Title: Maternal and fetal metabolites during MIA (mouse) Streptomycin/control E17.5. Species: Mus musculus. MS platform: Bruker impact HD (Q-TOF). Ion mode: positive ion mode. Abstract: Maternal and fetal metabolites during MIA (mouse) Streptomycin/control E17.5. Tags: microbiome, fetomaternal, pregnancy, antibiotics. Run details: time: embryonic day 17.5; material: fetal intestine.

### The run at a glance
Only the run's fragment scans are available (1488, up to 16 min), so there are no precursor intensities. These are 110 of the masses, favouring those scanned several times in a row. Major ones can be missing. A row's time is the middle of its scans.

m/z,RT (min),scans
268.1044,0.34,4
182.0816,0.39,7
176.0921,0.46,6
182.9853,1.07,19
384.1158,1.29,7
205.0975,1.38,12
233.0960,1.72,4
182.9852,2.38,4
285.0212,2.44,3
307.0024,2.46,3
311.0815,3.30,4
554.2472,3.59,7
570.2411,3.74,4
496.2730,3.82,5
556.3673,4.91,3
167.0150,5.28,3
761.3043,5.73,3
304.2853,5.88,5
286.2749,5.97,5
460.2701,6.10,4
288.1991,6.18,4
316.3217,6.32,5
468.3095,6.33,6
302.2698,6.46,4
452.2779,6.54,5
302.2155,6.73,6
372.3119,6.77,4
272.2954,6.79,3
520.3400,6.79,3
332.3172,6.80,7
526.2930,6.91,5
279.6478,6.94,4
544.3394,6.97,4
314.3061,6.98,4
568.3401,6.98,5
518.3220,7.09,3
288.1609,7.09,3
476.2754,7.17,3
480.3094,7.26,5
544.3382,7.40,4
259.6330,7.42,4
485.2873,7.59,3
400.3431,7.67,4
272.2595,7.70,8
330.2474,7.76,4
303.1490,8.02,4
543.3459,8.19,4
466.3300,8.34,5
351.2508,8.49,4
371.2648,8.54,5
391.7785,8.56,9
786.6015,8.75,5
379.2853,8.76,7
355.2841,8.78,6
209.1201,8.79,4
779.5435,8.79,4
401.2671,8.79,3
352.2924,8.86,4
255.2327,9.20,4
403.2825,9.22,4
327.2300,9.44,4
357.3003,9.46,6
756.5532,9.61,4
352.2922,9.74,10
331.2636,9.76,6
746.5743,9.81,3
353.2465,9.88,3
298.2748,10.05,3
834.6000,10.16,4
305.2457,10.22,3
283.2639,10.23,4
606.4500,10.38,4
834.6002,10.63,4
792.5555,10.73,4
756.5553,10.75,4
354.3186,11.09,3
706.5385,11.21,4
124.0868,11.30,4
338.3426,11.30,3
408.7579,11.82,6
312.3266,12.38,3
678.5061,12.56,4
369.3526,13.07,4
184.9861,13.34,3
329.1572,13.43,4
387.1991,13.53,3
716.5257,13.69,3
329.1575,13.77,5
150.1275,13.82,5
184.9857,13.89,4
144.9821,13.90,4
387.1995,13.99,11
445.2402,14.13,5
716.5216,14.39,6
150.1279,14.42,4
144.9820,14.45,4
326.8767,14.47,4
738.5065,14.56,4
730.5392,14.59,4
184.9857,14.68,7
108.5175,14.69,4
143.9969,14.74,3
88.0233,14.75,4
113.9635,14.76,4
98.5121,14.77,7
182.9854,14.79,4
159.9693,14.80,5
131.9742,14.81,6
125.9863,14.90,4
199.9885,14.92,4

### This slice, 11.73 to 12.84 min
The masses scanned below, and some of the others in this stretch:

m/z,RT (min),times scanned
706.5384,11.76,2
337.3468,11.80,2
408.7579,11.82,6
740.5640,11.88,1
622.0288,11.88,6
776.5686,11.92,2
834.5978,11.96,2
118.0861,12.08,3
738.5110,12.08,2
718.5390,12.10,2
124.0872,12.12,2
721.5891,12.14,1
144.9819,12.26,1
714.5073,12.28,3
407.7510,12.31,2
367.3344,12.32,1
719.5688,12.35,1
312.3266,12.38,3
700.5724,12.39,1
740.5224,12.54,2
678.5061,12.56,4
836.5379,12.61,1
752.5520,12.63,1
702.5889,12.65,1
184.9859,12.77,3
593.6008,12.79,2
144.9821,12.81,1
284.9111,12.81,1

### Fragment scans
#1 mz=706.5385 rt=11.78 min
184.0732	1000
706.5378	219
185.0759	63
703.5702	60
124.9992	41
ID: Lipid: PC 30:0 (C38H76NO8P, [M+H]+).
Annotated peaks:
m/z 124.9992 C2H6O4P+
m/z 184.0732 C5H15NO4P+
m/z 706.5378 C38H77NO8P+ (precursor)

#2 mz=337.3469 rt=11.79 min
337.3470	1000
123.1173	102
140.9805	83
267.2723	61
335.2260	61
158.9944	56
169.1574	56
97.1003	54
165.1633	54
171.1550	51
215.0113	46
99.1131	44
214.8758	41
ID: Best ion formula, uncertain: C23H45O+. This ion alone may not settle the call.

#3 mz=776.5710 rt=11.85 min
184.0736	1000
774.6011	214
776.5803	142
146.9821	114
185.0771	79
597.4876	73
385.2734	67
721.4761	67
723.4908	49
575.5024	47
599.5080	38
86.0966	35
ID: A weak lead: PC 34:2;O, C42H80NO9P, [M+H]+. The selected precursor is its M+2 isotope peak. (p = 0.52)

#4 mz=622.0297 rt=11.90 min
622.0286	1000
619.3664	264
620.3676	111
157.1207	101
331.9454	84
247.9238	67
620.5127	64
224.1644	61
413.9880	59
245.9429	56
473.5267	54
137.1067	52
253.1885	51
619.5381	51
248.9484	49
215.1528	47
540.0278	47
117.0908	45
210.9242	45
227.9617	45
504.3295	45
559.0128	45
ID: By mass alone: 137.1067 C8H13N2+, 117.0908 C6H13O2+. No confident formula. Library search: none.

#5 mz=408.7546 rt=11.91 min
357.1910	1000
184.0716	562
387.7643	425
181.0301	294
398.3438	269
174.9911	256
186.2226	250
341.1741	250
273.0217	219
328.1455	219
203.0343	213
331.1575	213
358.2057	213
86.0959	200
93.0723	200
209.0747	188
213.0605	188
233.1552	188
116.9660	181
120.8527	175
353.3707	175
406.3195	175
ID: By mass alone: 86.0959 C5H12N+. No confident formula. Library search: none.

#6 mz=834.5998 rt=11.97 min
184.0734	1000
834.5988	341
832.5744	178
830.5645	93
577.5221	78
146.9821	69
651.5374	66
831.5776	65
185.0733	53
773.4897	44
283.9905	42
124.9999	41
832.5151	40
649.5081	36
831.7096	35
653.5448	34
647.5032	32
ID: Likely formula C48H84NO8P ([M+H]+, ion C48H85NO8P+). (p = 0.89). Class: Glycerophospholipids.
Annotated peaks:
m/z 124.9999 C2H6O4P+
m/z 184.0734 C5H15NO4P+
m/z 834.5988 C48H85NO8P+ (precursor)

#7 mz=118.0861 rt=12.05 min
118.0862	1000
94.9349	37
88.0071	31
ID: Ion formula C5H12NO2+; adduct and structure open. This scan alone may not settle the call.

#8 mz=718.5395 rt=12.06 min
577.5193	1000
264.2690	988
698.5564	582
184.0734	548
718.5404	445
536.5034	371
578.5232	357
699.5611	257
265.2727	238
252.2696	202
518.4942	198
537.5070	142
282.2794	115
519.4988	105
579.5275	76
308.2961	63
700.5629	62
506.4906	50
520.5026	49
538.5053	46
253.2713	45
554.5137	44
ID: Ion formula C39H77NO8P+; adduct and structure open. (p = 0.99). Class: Glycerophospholipids.
Annotated peaks:
m/z 184.0734 C5H15NO4P+
m/z 264.2690 C18H34N+
m/z 282.2794 C18H36NO+
m/z 518.4942 C34H64NO2+
m/z 536.5034 C34H66NO3+ (loss of C5H11O5P)
m/z 554.5137 C34H68NO4+ (loss of C5H9O4P)
m/z 577.5193 C37H69O4+ (loss of C2H8NO4P)
m/z 718.5404 C39H77NO8P+ (precursor)

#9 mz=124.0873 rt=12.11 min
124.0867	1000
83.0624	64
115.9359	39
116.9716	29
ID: Ion formula C6H10N3+; adduct and structure open. This scan alone may not settle the call.

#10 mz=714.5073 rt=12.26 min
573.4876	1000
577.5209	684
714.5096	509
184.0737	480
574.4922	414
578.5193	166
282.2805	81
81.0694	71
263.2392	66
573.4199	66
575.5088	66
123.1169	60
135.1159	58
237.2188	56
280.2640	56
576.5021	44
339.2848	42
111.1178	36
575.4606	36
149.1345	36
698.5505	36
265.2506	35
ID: Ion formula C39H73NO8P+; adduct and structure open. (p = 1.00). Class: Glycerophospholipids.
Annotated peaks:
m/z 81.0694 C6H9+
m/z 123.1169 C9H15+
m/z 135.1159 C10H15+
m/z 184.0737 C5H15NO4P+
m/z 280.2640 C18H34NO+
m/z 573.4876 C37H65O4+ (loss of C2H8NO4P)
m/z 577.5209 C37H69O4+ (loss of C2H4NO4P)
m/z 714.5096 C39H73NO8P+ (precursor)

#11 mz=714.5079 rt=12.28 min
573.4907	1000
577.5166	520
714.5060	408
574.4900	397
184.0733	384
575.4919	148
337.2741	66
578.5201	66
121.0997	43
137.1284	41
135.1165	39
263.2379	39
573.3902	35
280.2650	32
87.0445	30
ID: Ion formula C39H73NO8P+; adduct and structure open.

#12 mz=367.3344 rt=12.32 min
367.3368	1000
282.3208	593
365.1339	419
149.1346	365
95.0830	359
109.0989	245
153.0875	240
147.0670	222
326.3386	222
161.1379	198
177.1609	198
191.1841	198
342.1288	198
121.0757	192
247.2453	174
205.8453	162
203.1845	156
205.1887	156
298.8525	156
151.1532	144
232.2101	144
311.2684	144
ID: Best ion formula, uncertain: C27H43+. This scan alone may not settle the call. Some main peaks are unassigned, so the spectrum may be mixed.

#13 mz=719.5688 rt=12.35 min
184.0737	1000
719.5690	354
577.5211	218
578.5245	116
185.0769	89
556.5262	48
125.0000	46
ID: Likely formula C39H79N2O7P ([M+H]+, ion C39H80N2O7P+). (p = 0.87).
Annotated peaks:
m/z 125.0000 C2H6O4P+
m/z 184.0737 C5H15NO4P+
m/z 719.5690 C39H80N2O7P+ (precursor)

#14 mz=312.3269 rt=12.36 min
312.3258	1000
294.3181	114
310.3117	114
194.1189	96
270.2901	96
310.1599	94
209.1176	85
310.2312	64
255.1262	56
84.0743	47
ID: Best ion formula, uncertain: C20H42NO+. This scan alone may not settle the call.

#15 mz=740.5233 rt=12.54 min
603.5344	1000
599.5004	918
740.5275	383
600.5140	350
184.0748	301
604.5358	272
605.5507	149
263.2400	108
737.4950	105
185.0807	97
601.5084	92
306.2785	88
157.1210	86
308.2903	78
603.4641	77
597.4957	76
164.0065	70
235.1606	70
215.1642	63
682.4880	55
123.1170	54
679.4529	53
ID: Best ion formula, uncertain: C41H75NO8P+.

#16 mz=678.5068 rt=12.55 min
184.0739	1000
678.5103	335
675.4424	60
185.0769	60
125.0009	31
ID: PC 28:0, C36H72NO8P, [M+H]+; phosphatidylcholine by its class-specific fragments.
Annotated peaks:
m/z 184.0739 C5H15NO4P+
m/z 678.5103 C36H73NO8P+ (precursor)

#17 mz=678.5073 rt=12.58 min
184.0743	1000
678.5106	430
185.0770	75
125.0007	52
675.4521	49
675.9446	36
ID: Fragments are those of a phosphatidylcholine. Mass fits PC 28:0, C36H72NO8P, as [M+H]+.
Annotated peaks:
m/z 125.0007 C2H6O4P+
m/z 678.5106 C36H73NO8P+ (precursor)

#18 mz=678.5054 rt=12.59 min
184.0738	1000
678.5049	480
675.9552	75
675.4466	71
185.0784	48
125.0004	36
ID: [M+H]+ of PC 28:0, C36H72NO8P (rule-based lipid annotation).
Annotated peaks:
m/z 184.0738 C5H15NO4P+
m/z 678.5049 C36H73NO8P+ (precursor)

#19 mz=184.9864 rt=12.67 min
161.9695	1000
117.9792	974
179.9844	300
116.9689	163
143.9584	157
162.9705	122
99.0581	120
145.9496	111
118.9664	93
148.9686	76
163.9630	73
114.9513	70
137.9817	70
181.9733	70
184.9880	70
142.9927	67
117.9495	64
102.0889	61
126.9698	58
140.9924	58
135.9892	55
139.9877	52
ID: Reads as inorganic or metal-containing ion. (p = 0.80)

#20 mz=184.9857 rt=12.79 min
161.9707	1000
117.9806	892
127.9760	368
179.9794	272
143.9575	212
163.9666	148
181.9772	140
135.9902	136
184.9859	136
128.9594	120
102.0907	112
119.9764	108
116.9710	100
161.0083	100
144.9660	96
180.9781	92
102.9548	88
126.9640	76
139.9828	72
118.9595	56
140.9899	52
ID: Reads as inorganic or metal-containing ion. (p = 0.80)

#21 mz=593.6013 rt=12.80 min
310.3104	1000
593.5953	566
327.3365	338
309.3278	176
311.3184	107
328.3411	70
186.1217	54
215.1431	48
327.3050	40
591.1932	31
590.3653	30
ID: [M+H]+ of C38H76N2O2; probably CCCCCCCCCCCCCCCCCC(=O)NCCNC(=O)CCCCCCCCCCCCCCCCC or a near isomer. (p = 0.73). Class: Fatty Acyls.
Annotated peaks:
m/z 310.3104 C20H40NO+
m/z 327.3365 C20H43N2O+
m/z 593.5953 C38H77N2O2+ (precursor)

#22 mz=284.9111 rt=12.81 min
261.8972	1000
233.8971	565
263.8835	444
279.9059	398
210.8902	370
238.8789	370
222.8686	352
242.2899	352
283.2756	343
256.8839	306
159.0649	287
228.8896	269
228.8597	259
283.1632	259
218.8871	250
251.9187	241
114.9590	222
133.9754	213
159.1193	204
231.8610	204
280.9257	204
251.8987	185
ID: Reads as inorganic or metal-containing ion. (p = 0.65)

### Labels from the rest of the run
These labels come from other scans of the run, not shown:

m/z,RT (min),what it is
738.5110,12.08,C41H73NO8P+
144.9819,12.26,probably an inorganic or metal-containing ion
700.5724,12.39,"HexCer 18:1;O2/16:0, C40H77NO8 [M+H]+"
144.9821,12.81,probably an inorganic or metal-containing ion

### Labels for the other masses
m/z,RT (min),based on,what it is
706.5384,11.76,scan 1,"PC 30:0, C38H76NO8P [M+H]+"
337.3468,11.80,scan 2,tentatively C23H45O+
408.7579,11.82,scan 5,unassigned
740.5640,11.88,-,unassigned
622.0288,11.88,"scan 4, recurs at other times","unassigned (perhaps background, or a peak's tail)"
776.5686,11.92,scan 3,perhaps an isotope peak of C42H81NO9P+
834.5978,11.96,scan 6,probably C48H84NO8P [M+H]+
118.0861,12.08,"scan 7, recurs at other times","probably C5H12NO2+ (perhaps background, or a peak's tail)"
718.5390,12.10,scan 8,C39H77NO8P+
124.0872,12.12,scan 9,probably C6H10N3+
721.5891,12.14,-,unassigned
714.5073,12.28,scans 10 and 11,C39H73NO8P+
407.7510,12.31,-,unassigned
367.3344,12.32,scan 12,tentatively C27H43+ (the spectrum may be mixed)
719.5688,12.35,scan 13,probably C39H79N2O7P [M+H]+
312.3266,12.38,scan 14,tentatively C20H42NO+
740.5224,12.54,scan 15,tentatively C41H75NO8P+
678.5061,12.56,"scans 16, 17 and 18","PC 28:0, C36H72NO8P [M+H]+"
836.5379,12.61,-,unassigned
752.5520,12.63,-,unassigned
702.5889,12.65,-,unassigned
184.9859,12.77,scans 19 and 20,probably an inorganic or metal-containing ion
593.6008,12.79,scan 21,"likely CCCCCCCCCCCCCCCCCC(=O)NCCNC(=O)CCCCCCCCCCCCCCCCC or an isomer, C38H76N2O2 [M+H]+, usually a lab contaminant"
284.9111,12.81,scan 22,probably an inorganic or metal-containing ion